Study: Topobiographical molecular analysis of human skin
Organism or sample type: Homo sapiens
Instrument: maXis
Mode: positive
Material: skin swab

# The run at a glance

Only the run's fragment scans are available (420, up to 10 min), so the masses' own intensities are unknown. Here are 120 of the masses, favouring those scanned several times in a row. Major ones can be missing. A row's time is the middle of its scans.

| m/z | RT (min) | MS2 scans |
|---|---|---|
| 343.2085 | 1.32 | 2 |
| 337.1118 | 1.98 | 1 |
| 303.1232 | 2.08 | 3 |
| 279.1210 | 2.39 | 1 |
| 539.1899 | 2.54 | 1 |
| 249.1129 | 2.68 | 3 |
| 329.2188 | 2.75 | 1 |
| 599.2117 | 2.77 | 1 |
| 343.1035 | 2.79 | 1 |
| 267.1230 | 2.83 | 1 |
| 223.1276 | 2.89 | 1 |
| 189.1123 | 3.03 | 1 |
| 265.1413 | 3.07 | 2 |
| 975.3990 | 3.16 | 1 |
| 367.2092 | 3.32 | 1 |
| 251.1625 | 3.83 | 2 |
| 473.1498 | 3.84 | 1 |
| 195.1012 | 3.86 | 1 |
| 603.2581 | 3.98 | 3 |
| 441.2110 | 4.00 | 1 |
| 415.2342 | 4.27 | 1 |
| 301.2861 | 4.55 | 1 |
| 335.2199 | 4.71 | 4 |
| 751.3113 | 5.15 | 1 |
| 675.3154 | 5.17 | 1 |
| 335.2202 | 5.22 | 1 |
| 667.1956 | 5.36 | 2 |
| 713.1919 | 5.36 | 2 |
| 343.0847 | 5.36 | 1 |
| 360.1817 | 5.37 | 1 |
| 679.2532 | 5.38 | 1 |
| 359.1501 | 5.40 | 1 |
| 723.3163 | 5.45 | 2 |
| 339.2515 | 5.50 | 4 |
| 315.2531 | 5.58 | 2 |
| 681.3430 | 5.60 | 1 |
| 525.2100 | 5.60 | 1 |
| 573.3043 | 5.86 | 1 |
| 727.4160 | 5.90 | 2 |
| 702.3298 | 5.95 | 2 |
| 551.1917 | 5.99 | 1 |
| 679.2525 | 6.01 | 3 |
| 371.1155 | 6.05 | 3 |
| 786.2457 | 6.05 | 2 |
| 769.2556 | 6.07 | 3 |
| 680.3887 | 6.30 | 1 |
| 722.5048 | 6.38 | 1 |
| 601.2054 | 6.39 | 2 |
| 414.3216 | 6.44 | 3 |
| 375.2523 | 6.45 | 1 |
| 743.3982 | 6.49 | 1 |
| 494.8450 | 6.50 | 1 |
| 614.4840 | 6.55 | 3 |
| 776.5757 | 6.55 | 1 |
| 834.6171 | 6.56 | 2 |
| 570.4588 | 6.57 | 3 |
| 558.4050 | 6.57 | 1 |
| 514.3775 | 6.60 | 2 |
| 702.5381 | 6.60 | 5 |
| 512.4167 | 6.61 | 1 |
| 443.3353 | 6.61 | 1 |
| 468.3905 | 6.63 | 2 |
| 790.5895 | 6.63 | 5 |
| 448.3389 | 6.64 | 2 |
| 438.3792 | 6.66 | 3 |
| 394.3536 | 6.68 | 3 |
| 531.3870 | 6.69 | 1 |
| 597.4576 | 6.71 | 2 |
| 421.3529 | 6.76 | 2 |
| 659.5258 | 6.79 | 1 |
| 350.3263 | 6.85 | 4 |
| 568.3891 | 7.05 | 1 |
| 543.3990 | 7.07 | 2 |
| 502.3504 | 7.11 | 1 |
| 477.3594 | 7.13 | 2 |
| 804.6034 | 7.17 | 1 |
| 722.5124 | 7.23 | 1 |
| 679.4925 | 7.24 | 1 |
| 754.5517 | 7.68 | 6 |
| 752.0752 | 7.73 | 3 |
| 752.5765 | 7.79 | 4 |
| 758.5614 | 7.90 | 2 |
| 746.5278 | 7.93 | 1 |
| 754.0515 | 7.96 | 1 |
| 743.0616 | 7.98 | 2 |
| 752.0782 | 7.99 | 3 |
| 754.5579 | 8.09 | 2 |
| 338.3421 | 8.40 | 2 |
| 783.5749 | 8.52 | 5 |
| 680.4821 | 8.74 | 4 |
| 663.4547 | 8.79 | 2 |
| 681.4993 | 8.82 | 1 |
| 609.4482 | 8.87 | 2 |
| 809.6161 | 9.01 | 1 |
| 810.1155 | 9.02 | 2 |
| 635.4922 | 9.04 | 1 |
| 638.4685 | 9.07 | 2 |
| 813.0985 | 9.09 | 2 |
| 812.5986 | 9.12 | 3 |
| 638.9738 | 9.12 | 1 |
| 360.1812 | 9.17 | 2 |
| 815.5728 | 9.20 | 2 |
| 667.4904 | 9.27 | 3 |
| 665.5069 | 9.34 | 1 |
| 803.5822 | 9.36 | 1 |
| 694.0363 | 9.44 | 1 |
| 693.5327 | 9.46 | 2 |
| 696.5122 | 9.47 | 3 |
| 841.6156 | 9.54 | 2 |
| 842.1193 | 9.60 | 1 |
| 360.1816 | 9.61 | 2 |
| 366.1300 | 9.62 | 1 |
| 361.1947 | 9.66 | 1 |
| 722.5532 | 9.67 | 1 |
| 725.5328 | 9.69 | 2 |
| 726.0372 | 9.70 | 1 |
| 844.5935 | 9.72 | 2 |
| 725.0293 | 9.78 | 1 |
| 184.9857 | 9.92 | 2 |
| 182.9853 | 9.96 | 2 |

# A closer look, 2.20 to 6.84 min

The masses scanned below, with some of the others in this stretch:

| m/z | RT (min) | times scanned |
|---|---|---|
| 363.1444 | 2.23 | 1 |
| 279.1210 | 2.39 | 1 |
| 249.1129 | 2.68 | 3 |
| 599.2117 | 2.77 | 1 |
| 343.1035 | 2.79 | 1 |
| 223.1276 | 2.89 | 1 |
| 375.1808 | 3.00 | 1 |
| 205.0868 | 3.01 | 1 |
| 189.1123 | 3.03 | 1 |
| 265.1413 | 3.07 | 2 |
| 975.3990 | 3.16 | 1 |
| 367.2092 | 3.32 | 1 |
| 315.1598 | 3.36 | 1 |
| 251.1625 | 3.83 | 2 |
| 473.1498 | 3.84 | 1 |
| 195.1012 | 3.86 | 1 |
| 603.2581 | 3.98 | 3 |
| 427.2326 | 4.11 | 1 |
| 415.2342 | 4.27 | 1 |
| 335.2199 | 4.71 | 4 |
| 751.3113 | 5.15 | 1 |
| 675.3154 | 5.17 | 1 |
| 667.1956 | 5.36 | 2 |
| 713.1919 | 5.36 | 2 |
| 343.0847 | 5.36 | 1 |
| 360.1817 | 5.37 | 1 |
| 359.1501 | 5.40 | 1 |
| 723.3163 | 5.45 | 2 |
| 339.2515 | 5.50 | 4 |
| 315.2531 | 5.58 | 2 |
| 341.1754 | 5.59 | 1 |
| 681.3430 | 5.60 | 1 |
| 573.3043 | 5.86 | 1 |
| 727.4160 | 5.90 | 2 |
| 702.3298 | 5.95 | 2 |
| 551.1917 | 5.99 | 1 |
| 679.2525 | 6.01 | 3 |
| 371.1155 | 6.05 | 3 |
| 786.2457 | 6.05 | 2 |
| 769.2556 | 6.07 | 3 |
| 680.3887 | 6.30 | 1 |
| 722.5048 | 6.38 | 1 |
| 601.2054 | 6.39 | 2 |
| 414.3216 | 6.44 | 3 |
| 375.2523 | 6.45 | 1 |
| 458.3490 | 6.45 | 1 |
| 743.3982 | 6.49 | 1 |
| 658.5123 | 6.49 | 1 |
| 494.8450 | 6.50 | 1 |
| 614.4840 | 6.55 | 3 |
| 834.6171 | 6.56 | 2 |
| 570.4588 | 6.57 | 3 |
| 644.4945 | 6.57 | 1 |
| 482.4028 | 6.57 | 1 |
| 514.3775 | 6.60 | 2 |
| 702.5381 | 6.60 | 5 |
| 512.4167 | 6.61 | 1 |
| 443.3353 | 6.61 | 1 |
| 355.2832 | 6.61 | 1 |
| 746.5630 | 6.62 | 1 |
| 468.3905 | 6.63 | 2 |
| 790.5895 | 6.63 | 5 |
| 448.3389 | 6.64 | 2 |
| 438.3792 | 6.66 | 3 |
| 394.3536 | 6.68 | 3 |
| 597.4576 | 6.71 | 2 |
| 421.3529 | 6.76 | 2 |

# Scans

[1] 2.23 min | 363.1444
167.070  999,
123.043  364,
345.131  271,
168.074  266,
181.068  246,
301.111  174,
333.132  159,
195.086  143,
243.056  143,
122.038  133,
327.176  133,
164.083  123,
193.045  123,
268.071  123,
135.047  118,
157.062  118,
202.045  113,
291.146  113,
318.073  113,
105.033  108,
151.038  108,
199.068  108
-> The ion is C19H23O7+. Estimated probability 0.97.
Peaks:
  105.033 C7H5O+
  123.043 C7H7O2+
  151.038 C8H7O3+
  157.062 C11H9O+
  167.070 C9H11O3+
  181.068 C6H13O6+
  195.086 C7H15O6+
  333.132 C18H21O6+ (loss of CH2O)
  345.131 C19H21O6+ (loss of H2O)

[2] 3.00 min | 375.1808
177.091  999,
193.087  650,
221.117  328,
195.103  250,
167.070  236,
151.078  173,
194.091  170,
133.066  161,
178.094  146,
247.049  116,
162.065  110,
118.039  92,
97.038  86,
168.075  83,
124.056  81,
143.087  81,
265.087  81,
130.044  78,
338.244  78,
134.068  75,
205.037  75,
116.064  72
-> The ion is C21H27O6+. Estimated probability 0.99.
Peaks:
  167.070 C9H11O3+
  177.091 C11H13O2+
  193.087 C11H13O3+
  195.103 C11H15O3+
  221.117 C13H17O3+

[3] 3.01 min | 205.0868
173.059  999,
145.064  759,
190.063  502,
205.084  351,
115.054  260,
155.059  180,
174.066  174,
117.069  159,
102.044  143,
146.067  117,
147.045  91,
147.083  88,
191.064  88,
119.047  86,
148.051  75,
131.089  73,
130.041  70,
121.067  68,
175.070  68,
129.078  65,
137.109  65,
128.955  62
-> The ion is C12H13O3+. Estimated probability 1.00.
Peaks:
  115.054 C9H7+ (loss of C3H6O3)
  117.069 C9H9+ (loss of C3H4O3)
  119.047 C8H7O+ (loss of C4H6O2)
  145.064 C10H9O+ (loss of C2H4O2)
  147.045 C9H7O2+ (loss of C3H6O)
  173.059 C11H9O2+ (loss of CH4O)
  205.084 C12H13O3+ (precursor)

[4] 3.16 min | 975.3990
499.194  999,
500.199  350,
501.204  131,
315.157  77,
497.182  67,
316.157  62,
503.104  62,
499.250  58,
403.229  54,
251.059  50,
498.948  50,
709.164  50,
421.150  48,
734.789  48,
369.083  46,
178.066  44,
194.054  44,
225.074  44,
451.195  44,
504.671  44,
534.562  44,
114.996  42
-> Tentative composition C50H64NaO18+. Another ion of the same compound would help confirm this. Estimated probability 0.66.
Peaks:
  709.164 C33H34NaO16+

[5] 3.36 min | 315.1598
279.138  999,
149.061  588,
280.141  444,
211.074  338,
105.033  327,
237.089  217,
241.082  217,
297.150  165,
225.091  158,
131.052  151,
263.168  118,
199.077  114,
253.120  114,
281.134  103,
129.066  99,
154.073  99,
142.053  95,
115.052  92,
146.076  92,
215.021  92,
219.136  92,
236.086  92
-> The ion is C19H23O4+. Estimated probability 0.96.
Peaks:
  105.033 C7H5O+
  115.052 C9H7+
  149.061 C9H9O2+
  211.074 C14H11O2+
  219.136 C14H19O2+ (loss of C5H4O2)
  225.091 C15H13O2+ (loss of C4H10O2)
  237.089 C16H13O2+
  241.082 C15H13O3+ (loss of C4H10O)
  253.120 C17H17O2+ (loss of C2H6O2)
  279.138 C19H19O2+ (loss of 2 H2O)
  297.150 C19H21O3+ (loss of H2O)

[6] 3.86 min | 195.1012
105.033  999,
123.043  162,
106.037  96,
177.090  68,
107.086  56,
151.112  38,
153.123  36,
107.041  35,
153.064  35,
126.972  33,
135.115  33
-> C11H15O3+; most likely C11H14O3 as [M+H]+. No structure assigned. Estimated probability 0.98.
Peaks:
  105.033 C7H5O+ (loss of C4H10O2)
  107.086 C8H11+ (loss of C3H4O3)
  123.043 C7H7O2+ (loss of C4H8O)
  177.090 C11H13O2+ (loss of H2O)
Possible structures for C11H14O3 [M+H]+ (probability):
  Tert-Butyl peroxybenzoate, CC(C)(C)OOC(=O)c1ccccc1 (11%)
  3-hydroxybutyl benzoate, CC(O)CCOC(=O)c1ccccc1 (11%)
  none of these (78%)

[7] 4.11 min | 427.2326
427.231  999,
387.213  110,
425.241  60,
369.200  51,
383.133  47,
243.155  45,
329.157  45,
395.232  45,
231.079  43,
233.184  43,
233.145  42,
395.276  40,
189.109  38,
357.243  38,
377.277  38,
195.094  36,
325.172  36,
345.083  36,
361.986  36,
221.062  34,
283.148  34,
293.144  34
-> The ion is C20H36NaO8+. Another ion of the same compound would help confirm this.

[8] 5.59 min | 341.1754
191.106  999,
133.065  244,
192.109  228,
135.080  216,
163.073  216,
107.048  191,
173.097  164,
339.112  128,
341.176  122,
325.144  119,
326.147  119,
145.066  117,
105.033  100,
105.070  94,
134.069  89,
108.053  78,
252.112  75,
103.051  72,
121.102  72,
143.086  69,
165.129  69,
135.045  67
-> Tentatively Bisphenol A diglycidyl ether, CC(C)(c1ccc(OCC2CO2)cc1)c1ccc(OCC2CO2)cc1 or a related isomer (C21H24O4, [M+H]+). This scan alone may not settle the call. Estimated probability 0.66.
Peaks:
  105.033 C7H5O+
  105.070 C8H9+
  107.048 C7H7O+
  121.102 C9H13+
  133.065 C9H9O+
  135.045 C8H7O2+
  135.080 C9H11O+
  143.086 C11H11+
  163.073 C10H11O2+
  173.097 C12H13O+
  191.106 C12H15O2+
  325.144 C20H21O4+ (loss of CH4)
  341.176 C21H25O4+ (precursor)
Possible structures for C21H24O4 [M+H]+ (probability):
  Bisphenol A diglycidyl ether, CC(C)(c1ccc(OCC2CO2)cc1)c1ccc(OCC2CO2)cc1 (36%)
  CC(C)(c1ccc(OCC2CO2)cc1)c1ccc(C2COOC2)cc1 (5%)
  none of these (59%)

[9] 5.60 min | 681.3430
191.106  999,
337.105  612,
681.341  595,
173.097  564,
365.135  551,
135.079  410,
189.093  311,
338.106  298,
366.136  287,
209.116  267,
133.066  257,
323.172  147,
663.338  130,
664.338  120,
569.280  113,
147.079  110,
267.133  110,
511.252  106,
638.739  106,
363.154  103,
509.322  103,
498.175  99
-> Appears at about the same time as scan 8, and together they fit one molecule, C21H24O4, as [M+H]+ there and [2M+H]+ here. So this ion is probably C42H49O8+.
Peaks:
  135.079 C9H11O+
  147.079 C10H11O+
  173.097 C12H13O+
  191.106 C12H15O2+
  209.116 C12H17O3+
  323.172 C14H27O8+
  337.105 C20H17O5+
  363.154 C23H23O4+
  365.135 C22H21O5+
  569.280 C36H41O6+
  681.341 C42H49O8+ (precursor)
Possible structures for C42H48O8 [M+H]+ (probability):
  CC(C)(c1ccc(OCC2CO2)cc1)c1ccc(OCC2COC(COc3ccc(C(C)(C)c4ccc(OCC5CO5)cc4)cc3)CO2)cc1 (18%)
  CCC(=O)OC(COc1ccc(C(C)(C)c2ccc(OCC3CO3)cc2)cc1)COc1ccc(C(C)(C)c2ccc(OCC3CO3)cc2)cc1 (in silico) (5%)
  none of these (77%)

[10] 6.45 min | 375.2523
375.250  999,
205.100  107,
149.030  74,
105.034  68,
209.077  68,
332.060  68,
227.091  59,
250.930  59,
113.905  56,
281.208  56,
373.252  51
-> Tentative composition C23H35O4+. This scan alone may not settle the call.

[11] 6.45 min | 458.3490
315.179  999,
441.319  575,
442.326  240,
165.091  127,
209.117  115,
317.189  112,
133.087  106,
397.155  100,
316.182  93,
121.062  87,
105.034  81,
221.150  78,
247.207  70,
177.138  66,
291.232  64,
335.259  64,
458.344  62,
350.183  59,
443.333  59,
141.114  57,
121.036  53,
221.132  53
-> C25H48NO6+; most likely C25H44O6 as [M+NH4]+. No structure assigned. Estimated probability 0.91.
Peaks:
  105.034 C7H5O+
  165.091 C10H13O2+
  209.117 C12H17O3+
  221.132 C17H17+
  247.207 C17H27O+
  315.179 C16H27O6+
  441.319 C25H45O6+ (loss of NH3)
  458.344 C25H48NO6+ (precursor)
Possible structures for C25H44O6 [M+NH4]+ (probability):
  CCCCCCC(C)(C)c1ccc(OCCOCCOCCOCCOCCO)cc1 (42%)
  CCCCCCCCCc1ccc(OCCOCCOCCOCCOCCO)cc1 (6%)
  CCCCCC(C)(CC)c1ccc(OCCOCCOCCOCCOCCO)cc1 (4%)
  none of these (48%)

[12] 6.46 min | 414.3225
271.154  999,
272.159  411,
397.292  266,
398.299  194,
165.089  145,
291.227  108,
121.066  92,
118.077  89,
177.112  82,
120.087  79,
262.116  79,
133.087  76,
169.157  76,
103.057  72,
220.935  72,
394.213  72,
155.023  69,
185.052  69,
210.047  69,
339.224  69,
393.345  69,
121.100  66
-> C23H44NO5+; most likely C23H40O5 as [M+NH4]+. No structure assigned. Estimated probability 0.89.
Peaks:
  121.066 C8H9O+
  121.100 C9H13+
  165.089 C10H13O2+
  169.157 C11H21O+
  271.154 C14H23O5+
  397.292 C23H41O5+ (loss of NH3)
Possible structures for C23H40O5 [M+NH4]+ (probability):
  CCCCCCC(C)(C)c1ccc(OCCOCCOCCOCCO)cc1 (49%)
  nonoxynol 4, CCCCCCCCCc1ccc(OCCOCCOCCOCCO)cc1 (11%)
  none of these (40%)

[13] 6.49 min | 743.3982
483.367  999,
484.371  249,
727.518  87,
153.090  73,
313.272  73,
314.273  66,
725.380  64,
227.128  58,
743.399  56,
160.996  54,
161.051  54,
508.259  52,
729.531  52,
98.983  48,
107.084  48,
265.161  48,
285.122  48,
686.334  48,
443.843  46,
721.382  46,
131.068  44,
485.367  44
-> Tentatively the lipid PI 25:1;O2 (C34H63O15P, [M+H]+). Estimated probability 0.52.
Peaks:
  98.983 H4O4P+
  107.084 C8H11+
  131.068 C6H11O3+
  153.090 C9H13O2+
  227.128 C12H19O4+
  265.161 C12H25O6+
  285.122 C14H22O4P+
  313.272 C19H37O3+
  485.367 C28H54O4P+
  725.380 C34H62O14P+ (loss of H2O)
  743.399 C34H64O15P+ (precursor)

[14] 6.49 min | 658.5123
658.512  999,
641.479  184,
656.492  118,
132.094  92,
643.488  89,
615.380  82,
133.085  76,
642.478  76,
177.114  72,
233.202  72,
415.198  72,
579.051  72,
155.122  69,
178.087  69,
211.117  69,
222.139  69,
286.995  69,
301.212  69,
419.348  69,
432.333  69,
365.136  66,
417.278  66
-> The ion is C33H72NO11+. This scan alone may not settle the call.

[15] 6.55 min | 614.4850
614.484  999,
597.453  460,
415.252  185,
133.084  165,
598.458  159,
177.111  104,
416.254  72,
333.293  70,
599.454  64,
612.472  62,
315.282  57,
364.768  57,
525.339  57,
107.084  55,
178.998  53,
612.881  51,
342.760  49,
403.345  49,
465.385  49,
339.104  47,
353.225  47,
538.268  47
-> The ion is C31H68NO10+. This scan alone may not settle the call.

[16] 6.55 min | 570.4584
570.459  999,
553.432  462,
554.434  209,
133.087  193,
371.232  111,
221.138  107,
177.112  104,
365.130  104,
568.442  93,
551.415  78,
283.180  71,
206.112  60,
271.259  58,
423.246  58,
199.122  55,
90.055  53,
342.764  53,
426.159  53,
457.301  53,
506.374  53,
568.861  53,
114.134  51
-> Tentative composition C29H64NO9+. This scan alone may not settle the call.

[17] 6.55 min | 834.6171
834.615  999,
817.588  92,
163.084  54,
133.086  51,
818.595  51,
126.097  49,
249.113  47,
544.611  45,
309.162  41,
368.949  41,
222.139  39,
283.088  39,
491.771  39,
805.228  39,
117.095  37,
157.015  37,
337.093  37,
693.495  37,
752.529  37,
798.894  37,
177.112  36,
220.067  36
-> Tentative composition C41H88NO15+. This scan alone may not settle the call.

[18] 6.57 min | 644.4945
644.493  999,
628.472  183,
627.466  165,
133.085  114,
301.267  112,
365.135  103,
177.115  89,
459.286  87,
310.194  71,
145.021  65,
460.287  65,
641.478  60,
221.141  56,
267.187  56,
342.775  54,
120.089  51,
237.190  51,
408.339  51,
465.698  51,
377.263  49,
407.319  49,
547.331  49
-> Tentative composition C32H70NO11+. This scan alone may not settle the call.

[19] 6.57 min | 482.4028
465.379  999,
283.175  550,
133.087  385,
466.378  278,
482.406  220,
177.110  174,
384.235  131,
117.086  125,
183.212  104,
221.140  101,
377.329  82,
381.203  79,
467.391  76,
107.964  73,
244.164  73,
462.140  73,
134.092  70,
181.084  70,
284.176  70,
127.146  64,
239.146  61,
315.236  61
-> C25H56NO7+; most likely C25H52O7 as [M+NH4]+. No structure assigned. This scan alone may not settle the call. Estimated probability 0.78.
Peaks:
  127.146 C9H19+
  181.084 C10H13O3+
  183.212 C13H27+
  239.146 C10H23O6+
  283.175 C12H27O7+
  465.379 C25H53O7+ (loss of NH3)
  482.406 C25H56NO7+ (precursor)
Possible structures for C25H52O7 [M+NH4]+ (probability):
  CCCCCCCCCCCCCOCCOCCOCCOCCOCCOCCO (27%)
  CC(C)CCCCCCCCCCOCCOCCOCCOCCOCCOCCO (12%)
  none of these (61%)

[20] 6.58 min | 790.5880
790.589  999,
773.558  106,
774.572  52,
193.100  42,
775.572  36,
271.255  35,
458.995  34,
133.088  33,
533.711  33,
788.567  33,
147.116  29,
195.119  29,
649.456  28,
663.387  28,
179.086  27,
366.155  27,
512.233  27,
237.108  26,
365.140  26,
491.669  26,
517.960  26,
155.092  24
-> Tentative composition C39H84NO14+. This scan alone may not settle the call.

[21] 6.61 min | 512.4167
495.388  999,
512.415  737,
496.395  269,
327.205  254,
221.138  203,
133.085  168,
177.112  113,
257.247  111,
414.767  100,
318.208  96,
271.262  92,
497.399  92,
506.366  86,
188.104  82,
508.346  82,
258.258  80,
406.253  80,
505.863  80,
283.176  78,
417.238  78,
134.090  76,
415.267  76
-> C26H58NO8+; most likely C26H54O8 as [M+NH4]+. No structure assigned. Estimated probability 0.90. Class: Organooxygen compounds.
Peaks:
  133.085 C6H13O3+
  177.112 C8H17O4+
  188.104 C12H14NO+
  221.138 C10H21O5+
  257.247 C16H33O2+
  271.262 C17H35O2+
  283.176 C12H27O7+
  495.388 C26H55O8+ (loss of NH3)
  512.415 C26H58NO8+ (precursor)
Possible structures for C26H54O8 [M+NH4]+ (probability):
  Dodecylheptaglycol, CCCCCCCCCCCCOCCOCCOCCOCCOCCOCCOCCO (42%)
  none of these (58%)

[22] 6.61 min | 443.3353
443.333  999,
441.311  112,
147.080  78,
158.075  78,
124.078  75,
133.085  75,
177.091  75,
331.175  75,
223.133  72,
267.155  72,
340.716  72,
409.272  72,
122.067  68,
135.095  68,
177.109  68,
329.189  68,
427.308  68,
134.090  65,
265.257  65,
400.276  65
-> Tentative composition C23H48NaO6+. Another ion of the same compound would help confirm this.

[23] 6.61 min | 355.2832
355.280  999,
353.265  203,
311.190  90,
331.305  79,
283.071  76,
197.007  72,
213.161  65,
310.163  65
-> Tentative composition C21H39O4+. This scan alone may not settle the call.

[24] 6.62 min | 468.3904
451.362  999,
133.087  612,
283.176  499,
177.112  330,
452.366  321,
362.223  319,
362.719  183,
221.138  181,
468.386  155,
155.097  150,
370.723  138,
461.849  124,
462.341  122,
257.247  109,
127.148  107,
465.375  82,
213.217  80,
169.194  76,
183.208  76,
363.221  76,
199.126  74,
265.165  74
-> C24H54NO7+; most likely C24H50O7 as [M+NH4]+. No structure assigned. Estimated probability 0.75.
Peaks:
  127.148 C9H19+
  169.194 C12H25+
  183.208 C13H27+
  257.247 C16H33O2+
  283.176 C12H27O7+
  451.362 C24H51O7+ (loss of NH3)
Possible structures for C24H50O7 [M+NH4]+ (probability):
  Hexaethylene glycol monododecyl ether, CCCCCCCCCCCCOCCOCCOCCOCCOCCOCCO (48%)
  none of these (52%)

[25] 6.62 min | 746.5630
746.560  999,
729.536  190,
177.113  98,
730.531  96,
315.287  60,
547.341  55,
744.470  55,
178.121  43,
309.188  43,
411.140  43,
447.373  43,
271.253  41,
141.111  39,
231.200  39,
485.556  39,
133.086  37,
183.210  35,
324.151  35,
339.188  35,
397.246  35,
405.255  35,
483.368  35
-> Tentative composition C37H80NO13+. Estimated probability 0.88. Class: Organooxygen compounds. This scan alone may not settle the call.
Peaks:
  133.086 C6H13O3+
  178.121 C11H16NO+
  183.210 C13H27+
  309.188 C14H29O7+
  315.287 C19H39O3+
  729.536 C37H77O13+ (loss of NH3)
  730.531 C36H76NO13+ (loss of CH4)
  746.560 C37H80NO13+ (precursor)

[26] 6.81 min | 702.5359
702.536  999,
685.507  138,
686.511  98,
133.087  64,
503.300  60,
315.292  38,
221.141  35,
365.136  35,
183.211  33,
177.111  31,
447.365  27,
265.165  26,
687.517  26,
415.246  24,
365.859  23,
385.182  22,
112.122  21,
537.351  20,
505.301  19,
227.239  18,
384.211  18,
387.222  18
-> Tentative composition C35H76NO12+. This scan alone may not settle the call.

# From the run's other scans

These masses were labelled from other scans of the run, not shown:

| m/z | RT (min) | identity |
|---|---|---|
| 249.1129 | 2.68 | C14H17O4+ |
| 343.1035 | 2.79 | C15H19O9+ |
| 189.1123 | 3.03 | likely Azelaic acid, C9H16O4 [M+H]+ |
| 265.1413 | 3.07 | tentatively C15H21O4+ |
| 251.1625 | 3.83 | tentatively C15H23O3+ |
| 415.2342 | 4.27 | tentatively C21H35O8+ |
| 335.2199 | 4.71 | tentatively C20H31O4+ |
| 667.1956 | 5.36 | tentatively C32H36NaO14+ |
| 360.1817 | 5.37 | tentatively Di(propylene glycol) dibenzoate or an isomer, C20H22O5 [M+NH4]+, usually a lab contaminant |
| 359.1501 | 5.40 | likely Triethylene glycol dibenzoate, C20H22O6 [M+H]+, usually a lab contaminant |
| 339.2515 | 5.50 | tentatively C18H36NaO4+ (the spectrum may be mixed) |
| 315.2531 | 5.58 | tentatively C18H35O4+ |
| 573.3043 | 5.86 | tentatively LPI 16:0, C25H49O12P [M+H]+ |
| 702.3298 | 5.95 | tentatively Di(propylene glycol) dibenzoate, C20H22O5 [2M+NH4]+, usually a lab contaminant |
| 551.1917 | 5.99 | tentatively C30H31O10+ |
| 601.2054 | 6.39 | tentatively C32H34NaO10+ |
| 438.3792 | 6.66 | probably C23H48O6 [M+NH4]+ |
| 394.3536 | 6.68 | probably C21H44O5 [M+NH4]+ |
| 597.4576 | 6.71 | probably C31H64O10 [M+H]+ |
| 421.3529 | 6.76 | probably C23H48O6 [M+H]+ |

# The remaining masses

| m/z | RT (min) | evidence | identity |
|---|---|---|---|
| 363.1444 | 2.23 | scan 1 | C19H23O7+ |
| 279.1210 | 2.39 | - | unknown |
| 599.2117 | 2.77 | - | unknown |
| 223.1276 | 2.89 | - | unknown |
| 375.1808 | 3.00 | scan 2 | C21H27O6+ |
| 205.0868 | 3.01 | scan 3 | C12H13O3+ |
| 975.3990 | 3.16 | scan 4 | tentatively C50H64NaO18+ |
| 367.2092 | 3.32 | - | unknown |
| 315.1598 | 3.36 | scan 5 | C19H23O4+ |
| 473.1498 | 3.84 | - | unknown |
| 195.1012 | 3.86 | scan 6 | probably C11H14O3 [M+H]+ |
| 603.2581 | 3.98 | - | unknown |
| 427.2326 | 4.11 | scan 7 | probably C20H36NaO8+ |
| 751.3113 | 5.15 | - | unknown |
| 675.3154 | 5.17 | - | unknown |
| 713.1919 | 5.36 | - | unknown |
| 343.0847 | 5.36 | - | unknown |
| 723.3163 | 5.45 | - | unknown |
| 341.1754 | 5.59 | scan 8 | tentatively Bisphenol A diglycidyl ether or an isomer, C21H24O4 [M+H]+, usually a lab contaminant |
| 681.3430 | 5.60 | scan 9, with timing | probably [2M+H]+ of the molecule that gives 341.1754 (tentatively Bisphenol A diglycidyl ether or an isomer), usually a lab contaminant |
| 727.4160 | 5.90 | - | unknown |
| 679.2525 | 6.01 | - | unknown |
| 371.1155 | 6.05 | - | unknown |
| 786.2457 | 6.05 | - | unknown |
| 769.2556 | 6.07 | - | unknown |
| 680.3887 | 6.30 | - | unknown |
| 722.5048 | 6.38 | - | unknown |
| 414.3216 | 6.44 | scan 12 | probably C23H40O5 [M+NH4]+ |
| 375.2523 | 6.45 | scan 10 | tentatively C23H35O4+ |
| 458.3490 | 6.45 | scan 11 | probably C25H44O6 [M+NH4]+ |
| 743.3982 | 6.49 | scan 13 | tentatively PI 25:1;O2, C34H63O15P [M+H]+ |
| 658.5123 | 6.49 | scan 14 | probably C33H72NO11+, in a PEG-type series, so probably a contaminant |
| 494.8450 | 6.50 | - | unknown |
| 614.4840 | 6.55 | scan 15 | probably C31H68NO10+, in a PEG-type series, so probably a contaminant |
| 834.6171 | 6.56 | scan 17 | tentatively C41H88NO15+, in a PEG-type series, so probably a contaminant |
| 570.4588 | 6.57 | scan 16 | tentatively C29H64NO9+, in a PEG-type series, so probably a contaminant |
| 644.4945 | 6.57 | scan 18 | tentatively C32H70NO11+ |
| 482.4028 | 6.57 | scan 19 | probably C25H52O7 [M+NH4]+ |
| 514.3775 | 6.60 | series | likely a PEG-type polymer or detergent, one of a series 44.026 Da apart in neutral mass |
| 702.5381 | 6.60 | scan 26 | tentatively C35H76NO12+, in a PEG-type series, so probably a contaminant |
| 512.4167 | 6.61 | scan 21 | probably C26H54O8 [M+NH4]+ |
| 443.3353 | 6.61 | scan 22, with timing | probably [M+Na]+ of the molecule that gives 438.3792 (C23H48O6) |
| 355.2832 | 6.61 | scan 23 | tentatively C21H39O4+ |
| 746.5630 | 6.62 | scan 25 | tentatively C37H80NO13+, in a PEG-type series, so probably a contaminant |
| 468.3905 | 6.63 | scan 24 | probably C24H50O7 [M+NH4]+ |
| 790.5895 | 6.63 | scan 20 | tentatively C39H84NO14+, in a PEG-type series, so probably a contaminant |
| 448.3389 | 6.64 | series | likely a PEG-type polymer or detergent, one of a series 44.026 Da apart in neutral mass |

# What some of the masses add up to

- At 5.59 min, 2 masses probably come from one molecule, tentatively Bisphenol A diglycidyl ether or an isomer (C21H24O4), usually a lab contaminant: 341.1754 [M+H]+ and 681.3430 [2M+H]+.
- At 6.66 min, 2 masses probably come from one molecule, C23H48O6: 438.3792 [M+NH4]+ and 443.3353 [M+Na]+.